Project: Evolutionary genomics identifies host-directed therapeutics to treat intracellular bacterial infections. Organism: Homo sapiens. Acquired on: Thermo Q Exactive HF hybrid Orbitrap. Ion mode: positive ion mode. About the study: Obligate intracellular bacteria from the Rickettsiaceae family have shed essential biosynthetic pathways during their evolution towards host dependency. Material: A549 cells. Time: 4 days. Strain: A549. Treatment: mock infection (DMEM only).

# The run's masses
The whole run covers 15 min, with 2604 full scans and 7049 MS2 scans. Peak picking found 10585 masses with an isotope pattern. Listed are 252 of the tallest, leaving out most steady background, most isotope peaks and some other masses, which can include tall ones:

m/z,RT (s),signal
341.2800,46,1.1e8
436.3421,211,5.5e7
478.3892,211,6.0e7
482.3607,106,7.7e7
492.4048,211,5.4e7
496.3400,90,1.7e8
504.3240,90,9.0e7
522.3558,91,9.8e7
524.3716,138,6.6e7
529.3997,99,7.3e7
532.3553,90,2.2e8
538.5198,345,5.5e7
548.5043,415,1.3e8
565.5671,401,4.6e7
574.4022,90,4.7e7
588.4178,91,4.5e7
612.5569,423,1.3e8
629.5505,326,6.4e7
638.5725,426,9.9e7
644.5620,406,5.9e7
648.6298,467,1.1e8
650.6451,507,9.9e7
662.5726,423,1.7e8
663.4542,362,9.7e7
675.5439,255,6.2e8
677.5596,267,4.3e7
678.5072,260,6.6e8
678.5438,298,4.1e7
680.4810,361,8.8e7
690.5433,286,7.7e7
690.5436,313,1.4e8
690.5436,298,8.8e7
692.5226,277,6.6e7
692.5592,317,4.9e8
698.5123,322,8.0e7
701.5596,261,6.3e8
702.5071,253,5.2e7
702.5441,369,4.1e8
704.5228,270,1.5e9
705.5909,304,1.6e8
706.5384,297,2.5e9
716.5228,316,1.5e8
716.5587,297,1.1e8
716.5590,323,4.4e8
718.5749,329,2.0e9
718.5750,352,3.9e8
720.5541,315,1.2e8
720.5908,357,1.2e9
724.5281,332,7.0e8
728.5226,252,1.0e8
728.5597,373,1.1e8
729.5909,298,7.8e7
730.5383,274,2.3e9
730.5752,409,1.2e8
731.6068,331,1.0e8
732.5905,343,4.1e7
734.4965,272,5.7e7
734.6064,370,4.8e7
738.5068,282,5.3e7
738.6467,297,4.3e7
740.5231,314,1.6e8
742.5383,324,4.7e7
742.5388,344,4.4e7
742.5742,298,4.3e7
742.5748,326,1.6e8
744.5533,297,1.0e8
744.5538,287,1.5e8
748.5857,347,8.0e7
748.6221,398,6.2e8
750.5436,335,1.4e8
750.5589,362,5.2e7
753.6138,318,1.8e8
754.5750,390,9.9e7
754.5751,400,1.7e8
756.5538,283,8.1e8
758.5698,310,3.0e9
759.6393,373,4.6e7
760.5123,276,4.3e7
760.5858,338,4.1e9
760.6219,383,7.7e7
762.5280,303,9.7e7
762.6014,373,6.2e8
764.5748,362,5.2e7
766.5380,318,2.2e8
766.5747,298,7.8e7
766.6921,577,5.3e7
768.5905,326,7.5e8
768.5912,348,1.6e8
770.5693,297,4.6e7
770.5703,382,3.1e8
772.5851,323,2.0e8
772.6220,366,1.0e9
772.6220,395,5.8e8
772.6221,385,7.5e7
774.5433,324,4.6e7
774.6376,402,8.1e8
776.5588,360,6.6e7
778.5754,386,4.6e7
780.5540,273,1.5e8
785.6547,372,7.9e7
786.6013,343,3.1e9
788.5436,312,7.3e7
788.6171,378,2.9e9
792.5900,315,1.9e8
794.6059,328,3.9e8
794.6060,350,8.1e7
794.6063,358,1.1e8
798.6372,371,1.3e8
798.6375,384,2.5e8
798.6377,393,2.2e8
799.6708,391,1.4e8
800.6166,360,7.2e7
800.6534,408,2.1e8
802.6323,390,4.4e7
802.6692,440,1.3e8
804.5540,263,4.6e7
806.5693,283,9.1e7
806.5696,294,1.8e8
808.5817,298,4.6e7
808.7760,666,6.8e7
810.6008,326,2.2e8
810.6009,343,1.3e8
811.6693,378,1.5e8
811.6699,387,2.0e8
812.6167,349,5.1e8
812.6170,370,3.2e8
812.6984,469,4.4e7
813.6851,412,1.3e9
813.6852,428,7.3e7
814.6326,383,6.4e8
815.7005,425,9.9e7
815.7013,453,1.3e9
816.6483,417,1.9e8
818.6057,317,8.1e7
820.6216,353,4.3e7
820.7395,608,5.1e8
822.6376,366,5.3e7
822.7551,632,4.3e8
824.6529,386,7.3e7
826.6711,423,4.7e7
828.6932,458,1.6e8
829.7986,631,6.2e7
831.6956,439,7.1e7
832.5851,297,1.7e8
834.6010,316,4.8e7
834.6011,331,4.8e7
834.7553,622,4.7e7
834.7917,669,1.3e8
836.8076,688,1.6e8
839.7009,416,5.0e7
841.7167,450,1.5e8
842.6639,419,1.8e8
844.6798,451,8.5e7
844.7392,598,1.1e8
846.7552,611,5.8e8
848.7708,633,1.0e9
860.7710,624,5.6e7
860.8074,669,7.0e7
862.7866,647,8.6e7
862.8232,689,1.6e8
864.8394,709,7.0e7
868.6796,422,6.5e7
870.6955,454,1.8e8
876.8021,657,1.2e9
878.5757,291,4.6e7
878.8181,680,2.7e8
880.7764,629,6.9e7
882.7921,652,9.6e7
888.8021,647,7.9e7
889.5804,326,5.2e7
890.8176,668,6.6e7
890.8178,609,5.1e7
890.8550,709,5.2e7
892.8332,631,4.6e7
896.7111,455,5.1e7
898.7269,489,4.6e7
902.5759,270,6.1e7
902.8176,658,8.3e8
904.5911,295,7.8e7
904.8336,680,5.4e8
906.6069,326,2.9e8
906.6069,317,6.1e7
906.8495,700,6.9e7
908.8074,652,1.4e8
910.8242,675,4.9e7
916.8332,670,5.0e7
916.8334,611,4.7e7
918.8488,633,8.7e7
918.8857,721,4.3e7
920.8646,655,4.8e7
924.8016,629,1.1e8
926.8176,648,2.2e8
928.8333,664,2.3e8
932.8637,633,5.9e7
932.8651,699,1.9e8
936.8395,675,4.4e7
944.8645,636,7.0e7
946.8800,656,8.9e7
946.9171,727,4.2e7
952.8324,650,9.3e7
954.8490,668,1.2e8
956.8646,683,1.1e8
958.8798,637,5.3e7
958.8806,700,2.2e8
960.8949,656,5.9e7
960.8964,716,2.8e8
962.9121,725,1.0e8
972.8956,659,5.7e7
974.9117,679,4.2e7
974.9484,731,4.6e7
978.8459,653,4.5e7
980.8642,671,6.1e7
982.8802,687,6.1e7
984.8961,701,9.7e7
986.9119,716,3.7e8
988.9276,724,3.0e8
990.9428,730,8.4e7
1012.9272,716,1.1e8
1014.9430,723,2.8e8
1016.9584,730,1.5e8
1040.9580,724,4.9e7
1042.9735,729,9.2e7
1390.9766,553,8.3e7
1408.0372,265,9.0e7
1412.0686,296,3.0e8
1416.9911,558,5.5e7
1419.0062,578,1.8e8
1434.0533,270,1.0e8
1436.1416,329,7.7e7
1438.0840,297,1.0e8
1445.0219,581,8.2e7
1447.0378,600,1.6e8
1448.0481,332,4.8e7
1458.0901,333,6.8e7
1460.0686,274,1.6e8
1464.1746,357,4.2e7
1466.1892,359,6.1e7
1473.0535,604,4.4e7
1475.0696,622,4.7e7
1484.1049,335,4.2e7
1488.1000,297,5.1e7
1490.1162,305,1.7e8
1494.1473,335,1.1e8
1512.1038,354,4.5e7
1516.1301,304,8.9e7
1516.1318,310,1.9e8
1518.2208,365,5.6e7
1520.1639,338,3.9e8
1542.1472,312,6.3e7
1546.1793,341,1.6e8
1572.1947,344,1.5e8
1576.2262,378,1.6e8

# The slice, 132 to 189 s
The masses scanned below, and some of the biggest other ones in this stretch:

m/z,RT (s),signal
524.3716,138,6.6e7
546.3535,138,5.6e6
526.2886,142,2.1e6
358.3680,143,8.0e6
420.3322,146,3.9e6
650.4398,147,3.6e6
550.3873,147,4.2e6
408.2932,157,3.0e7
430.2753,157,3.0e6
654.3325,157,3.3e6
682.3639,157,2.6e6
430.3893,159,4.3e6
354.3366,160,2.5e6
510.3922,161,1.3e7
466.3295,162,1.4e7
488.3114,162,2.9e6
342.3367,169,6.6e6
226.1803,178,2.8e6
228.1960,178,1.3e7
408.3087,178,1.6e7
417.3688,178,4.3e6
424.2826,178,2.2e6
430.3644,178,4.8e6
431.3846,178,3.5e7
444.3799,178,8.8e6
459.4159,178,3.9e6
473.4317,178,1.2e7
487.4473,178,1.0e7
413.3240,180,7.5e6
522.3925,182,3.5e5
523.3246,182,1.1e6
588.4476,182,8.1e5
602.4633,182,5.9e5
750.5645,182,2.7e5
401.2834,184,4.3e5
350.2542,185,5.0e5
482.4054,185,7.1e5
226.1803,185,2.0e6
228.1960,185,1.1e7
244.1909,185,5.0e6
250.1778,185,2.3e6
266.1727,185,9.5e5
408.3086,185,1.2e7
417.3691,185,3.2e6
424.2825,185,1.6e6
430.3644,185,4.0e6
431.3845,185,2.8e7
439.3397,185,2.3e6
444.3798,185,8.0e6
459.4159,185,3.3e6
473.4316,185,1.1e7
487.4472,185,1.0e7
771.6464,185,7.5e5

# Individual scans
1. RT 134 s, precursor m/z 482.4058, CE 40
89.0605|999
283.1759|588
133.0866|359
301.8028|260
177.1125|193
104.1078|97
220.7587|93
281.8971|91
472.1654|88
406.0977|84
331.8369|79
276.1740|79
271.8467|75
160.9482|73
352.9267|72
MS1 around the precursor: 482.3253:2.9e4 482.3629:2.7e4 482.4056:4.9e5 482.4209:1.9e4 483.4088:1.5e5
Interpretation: Likely formula C25H52O7 ([M+NH4]+, ion C25H56NO7+). (p = 0.72).
Ranked candidates for C25H52O7 [M+NH4]+:
  CCCCCCCCCCCCCOCCOCCOCCOCCOCCOCCO, p=0.12
  CCCCCCCCCCCC(C)OCCOCCOCCOCCOCCOCCO (in silico), p=0.06
  CCCCCCCC(CCCCC)OCCOCCOCCOCCOCCOCCO, p=0.04
  something else, p=0.78

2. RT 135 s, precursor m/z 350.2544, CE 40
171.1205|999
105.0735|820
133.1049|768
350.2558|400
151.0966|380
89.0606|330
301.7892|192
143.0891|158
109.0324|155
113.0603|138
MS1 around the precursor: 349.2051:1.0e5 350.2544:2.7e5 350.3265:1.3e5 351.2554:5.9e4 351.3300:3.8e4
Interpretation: Fragments with one fitting formula: 113.0603 C6H9O2+, 89.0606 C4H9O2+. Formula: undetermined. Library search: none.

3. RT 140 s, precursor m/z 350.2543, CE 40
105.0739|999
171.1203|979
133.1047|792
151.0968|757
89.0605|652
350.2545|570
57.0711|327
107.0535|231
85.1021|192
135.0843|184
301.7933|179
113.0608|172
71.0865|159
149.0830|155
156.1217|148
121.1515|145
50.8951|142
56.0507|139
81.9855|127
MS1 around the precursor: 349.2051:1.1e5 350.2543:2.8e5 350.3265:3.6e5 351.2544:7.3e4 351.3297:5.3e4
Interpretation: Fragments with one fitting formula: 149.0830 C7H9N4+, 113.0608 C6H9O2+, 89.0605 C4H9O2+, 85.1021 C6H13+, 71.0865 C5H11+. Formula: undetermined. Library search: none. The spectrum may be mixed.

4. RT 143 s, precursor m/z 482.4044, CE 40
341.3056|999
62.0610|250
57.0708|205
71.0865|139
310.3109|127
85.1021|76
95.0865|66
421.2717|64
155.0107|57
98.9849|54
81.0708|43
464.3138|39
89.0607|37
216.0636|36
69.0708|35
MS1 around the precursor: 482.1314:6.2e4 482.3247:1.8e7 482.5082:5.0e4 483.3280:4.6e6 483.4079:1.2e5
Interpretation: Composition C25H56NO7+; not identified further. This scan alone may not settle the call. Some main peaks are unassigned, so the spectrum may be mixed. The spectrum may be mixed.

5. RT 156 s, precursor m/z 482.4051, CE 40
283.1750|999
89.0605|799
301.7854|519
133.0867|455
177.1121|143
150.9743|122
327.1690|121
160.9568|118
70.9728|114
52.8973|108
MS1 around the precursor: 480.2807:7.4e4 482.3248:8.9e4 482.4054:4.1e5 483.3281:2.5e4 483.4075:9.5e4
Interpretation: Composition C25H56NO7+; not identified further. This scan alone may not settle the call.

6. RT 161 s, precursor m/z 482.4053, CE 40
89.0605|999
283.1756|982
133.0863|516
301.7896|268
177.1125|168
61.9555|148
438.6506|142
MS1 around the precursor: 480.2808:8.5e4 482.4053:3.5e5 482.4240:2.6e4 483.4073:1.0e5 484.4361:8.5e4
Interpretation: Likely formula C25H52O7 ([M+NH4]+, ion C25H56NO7+). (p = 0.91). Class: Organooxygen compounds. This scan alone may not settle the call.
Ranked candidates for C25H52O7 [M+NH4]+:
  CCCCCCCCCCCCCOCCOCCOCCOCCOCCOCCO, p=0.23
  CCCCCCCCCCCC(C)OCCOCCOCCOCCOCCOCCO (in silico), p=0.05
  something else, p=0.72

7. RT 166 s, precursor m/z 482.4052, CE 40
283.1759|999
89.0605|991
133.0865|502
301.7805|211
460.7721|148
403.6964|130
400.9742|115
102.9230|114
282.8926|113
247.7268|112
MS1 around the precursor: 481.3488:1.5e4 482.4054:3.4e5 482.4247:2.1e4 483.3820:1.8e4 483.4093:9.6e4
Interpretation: Likely formula C25H52O7 ([M+NH4]+, ion C25H56NO7+).

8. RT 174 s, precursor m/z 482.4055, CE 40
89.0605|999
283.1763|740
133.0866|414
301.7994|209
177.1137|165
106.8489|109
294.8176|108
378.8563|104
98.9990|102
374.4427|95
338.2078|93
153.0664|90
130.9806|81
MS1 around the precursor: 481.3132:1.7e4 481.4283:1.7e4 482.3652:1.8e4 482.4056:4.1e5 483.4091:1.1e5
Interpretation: Likely formula C25H52O7 ([M+NH4]+, ion C25H56NO7+). This scan alone may not settle the call. (p = 0.91).
Fragment ions:
  283.1763 C12H27O7+ (loss of C13H29N)
Ranked candidates for C25H52O7 [M+NH4]+:
  CCCCCCCCCCCCCOCCOCCOCCOCCOCCOCCO, p=0.23
  CCCCCCCCCCCC(C)OCCOCCOCCOCCOCCOCCO (in silico), p=0.05
  something else, p=0.72

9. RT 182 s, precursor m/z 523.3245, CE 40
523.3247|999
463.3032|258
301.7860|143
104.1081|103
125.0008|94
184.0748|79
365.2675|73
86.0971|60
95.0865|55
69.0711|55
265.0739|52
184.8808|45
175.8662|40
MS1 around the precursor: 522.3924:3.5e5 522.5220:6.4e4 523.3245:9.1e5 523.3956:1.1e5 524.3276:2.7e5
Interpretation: Fragments with one fitting formula: 104.1081 C5H14NO+, 95.0865 C7H11+, 86.0971 C5H12N+. Formula: undetermined. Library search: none.

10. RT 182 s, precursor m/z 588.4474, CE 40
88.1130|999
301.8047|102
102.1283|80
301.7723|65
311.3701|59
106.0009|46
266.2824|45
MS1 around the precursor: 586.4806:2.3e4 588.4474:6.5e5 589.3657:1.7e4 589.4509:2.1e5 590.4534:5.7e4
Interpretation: Fragments with one fitting formula: 102.1283 C6H16N+, 88.1130 C5H14N+. Candidate ion formulas, none certain: C32H62NO8+ 0.74. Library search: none.

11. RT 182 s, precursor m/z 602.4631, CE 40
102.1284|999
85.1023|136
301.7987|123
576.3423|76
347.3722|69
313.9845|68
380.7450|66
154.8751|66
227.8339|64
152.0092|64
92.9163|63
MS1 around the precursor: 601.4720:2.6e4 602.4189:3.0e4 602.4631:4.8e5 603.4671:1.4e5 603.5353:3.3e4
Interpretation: Fragments with one fitting formula: 102.1284 C6H16N+, 85.1023 C6H13+. Candidate ion formulas, none certain: C33H64NO8+ 0.36. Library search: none.

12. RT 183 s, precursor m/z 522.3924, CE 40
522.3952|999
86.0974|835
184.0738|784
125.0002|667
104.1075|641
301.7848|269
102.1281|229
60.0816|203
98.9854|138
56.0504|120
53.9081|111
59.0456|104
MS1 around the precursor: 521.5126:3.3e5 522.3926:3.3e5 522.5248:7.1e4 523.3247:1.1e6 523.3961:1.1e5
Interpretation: Likely the lipid LPC O-19:1 (C27H56NO6P, [M+H]+). (p = 0.77).
Fragment ions:
  522.3952 C27H57NO6P+ (precursor)
  184.0738 C5H15NO4P+
  125.0002 C2H6O4P+
  104.1075 C5H14NO+
  102.1281 C6H16N+
  98.9854 H4O4P+
  86.0974 C5H12N+
  60.0816 C3H10N+
  56.0504 C3H6N+

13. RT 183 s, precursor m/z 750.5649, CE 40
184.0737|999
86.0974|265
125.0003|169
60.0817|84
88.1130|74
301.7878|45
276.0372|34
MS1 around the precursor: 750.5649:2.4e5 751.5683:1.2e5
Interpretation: Composition C40H81NO9P+; not identified further. (p = 1.00). Class: Glycerophospholipids.
Fragment ions:
  184.0737 C5H15NO4P+
  125.0003 C2H6O4P+
  88.1130 C5H14N+
  86.0974 C5H12N+
  60.0817 C3H10N+

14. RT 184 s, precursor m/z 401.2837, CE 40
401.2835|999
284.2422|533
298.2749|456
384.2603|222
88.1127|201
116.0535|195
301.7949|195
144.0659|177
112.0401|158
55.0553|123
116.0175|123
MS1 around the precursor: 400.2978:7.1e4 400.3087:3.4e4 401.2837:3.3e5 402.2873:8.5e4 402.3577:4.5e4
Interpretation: Neutral losses: NH3 to 384.2603. Fragments with one fitting formula: 112.0401 C5H6NO2+, 88.1127 C5H14N+. Formula: undetermined. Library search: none.

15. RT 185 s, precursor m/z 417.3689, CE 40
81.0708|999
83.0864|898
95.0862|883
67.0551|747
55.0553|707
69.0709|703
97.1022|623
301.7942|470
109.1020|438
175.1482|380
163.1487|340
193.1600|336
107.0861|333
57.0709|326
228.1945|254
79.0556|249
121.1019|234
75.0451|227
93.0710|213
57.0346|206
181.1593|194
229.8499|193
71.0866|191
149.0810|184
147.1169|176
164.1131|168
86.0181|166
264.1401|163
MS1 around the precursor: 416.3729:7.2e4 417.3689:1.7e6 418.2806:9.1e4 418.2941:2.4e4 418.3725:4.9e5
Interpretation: Candidate ion formulas, none certain: C23H49N2O4+ 0.73. If C23H49N2O4+: assigned ions: 193.1600 C13H21O+, 181.1593 C12H21O+, 163.1487 C12H19+, 149.0810 C6H13O4+, 147.1169 C11H15+, 121.1019 C9H13+, 109.1020 C8H13+, 107.0861 C8H11+, 97.1022 C7H13+, 95.0862 C7H11+, 93.0710 C7H9+, 83.0864 C6H11+, 81.0708 C6H9+, 79.0556 C6H7+, 75.0451 C3H7O2+, 71.0866 C5H11+, 69.0709 C5H9+, 67.0551 C5H7+, 57.0709 C4H9+, 57.0346 C3H5O+, 55.0553 C4H7+. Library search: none.

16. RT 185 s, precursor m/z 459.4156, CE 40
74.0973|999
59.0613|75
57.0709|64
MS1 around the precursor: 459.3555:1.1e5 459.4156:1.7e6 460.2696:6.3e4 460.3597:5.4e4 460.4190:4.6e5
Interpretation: Fragments with one fitting formula: 74.0973 C4H12N+, 59.0613 C2H7N2+. Candidate ion formulas, none certain: C26H55N2O4+ 0.46. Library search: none.

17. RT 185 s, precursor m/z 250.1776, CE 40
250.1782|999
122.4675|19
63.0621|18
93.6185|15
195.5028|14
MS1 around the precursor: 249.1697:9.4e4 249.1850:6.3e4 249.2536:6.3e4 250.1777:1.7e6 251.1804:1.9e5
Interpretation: Composition C13H25NNaO2+; not identified further. This ion alone may not settle the call.

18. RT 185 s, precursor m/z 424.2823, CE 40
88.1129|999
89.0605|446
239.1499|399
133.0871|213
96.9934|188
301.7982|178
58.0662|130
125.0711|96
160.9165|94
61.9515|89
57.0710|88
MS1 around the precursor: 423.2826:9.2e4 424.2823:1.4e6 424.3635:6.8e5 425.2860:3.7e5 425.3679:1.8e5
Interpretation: Tentative composition C22H43KNO4+. This ion alone may not settle the call. (p = 0.72).
Fragment ions:
  96.9934 C4HO3+
  88.1129 C5H14N+
  58.0662 C3H8N+
  57.0710 C4H9+

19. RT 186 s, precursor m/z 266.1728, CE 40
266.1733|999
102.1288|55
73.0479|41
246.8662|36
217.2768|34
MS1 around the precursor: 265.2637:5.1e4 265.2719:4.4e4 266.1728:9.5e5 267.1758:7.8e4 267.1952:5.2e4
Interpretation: Composition C13H25NNaO3+; not identified further. This ion alone may not settle the call.

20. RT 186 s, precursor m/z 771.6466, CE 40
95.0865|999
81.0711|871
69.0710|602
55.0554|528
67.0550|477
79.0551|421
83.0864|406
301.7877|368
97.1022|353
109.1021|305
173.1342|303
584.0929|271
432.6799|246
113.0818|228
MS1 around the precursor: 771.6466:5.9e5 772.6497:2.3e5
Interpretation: Fragments with one fitting formula: 173.1342 C13H17+, 109.1021 C8H13+, 97.1022 C7H13+, 95.0865 C7H11+, 83.0864 C6H11+, 79.0551 C6H7+, 67.0550 C5H7+. Formula: undetermined. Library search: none.

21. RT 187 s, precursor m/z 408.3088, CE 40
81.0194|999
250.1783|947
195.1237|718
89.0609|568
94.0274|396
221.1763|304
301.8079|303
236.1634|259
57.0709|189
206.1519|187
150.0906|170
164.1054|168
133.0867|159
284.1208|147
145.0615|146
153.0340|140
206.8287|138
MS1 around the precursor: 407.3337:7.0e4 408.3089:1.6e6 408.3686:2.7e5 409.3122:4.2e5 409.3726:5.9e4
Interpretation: Tentative composition C22H43NNaO4+. (p = 0.59).
Fragment ions:
  236.1634 C12H23NNaO2+ (loss of C10H20O2)
  221.1763 C11H25O4+ (loss of C11H18NNa)
  164.1054 C8H15NNaO+
  150.0906 C7H13NNaO+
  94.0274 C3H5NNaO+
  57.0709 C4H9+

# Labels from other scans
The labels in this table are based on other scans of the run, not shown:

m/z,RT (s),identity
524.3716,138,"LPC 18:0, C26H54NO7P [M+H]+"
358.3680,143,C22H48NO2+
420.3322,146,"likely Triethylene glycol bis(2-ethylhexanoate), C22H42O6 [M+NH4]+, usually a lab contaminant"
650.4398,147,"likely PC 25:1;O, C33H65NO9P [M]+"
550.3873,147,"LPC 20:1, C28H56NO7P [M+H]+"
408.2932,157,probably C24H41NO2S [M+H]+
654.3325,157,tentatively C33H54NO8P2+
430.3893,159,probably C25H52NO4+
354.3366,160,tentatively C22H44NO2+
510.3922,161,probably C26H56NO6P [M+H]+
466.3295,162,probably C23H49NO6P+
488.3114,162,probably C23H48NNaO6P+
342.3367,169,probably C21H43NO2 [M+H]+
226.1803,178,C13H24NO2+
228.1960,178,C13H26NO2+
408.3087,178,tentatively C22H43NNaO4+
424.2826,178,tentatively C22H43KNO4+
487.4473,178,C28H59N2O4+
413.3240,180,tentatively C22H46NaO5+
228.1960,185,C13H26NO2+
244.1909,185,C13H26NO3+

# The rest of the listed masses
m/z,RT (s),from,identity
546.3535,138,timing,probably [M+Na]+ of the molecule that gives 524.3716 (LPC 18:0)
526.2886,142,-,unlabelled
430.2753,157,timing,probably [M+Na]+ of the molecule that gives 408.2932 (C24H41NO2S)
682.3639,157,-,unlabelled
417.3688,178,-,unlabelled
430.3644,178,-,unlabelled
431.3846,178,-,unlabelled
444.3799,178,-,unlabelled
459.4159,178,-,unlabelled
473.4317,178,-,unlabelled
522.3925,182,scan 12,"likely LPC O-19:1, C27H56NO6P [M+H]+"
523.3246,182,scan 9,unlabelled
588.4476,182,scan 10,unlabelled
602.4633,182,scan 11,unlabelled
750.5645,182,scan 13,C40H81NO9P+
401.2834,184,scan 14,unlabelled
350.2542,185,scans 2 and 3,unlabelled
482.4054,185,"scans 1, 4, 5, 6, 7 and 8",probably C25H52O7 [M+NH4]+
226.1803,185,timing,probably [M+H-H2O]+ of the molecule that gives 244.1909 (C13H25NO3)
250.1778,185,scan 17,probably C13H25NNaO2+
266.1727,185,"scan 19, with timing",probably [M+Na]+ of the molecule that gives 244.1909 (C13H25NO3)
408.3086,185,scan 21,tentatively C22H43NNaO4+
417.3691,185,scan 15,unlabelled
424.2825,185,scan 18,tentatively C22H43KNO4+
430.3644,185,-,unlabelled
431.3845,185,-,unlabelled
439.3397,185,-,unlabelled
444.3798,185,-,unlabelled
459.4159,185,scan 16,unlabelled
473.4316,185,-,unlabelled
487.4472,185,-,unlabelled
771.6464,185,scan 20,unlabelled

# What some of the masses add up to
- At 138 s, 2 masses probably come from one molecule, LPC 18:0 (C26H54NO7P): 524.3716 [M+H]+ and 546.3535 [M+Na]+.
- At 157 s, 2 masses probably come from one molecule, C24H41NO2S: 408.2932 [M+H]+ and 430.2753 [M+Na]+.
- At 185 s, 3 masses probably come from one molecule, C13H25NO3: 244.1909 [M+H]+, 266.1727 [M+Na]+ and 226.1803 [M+H-H2O]+.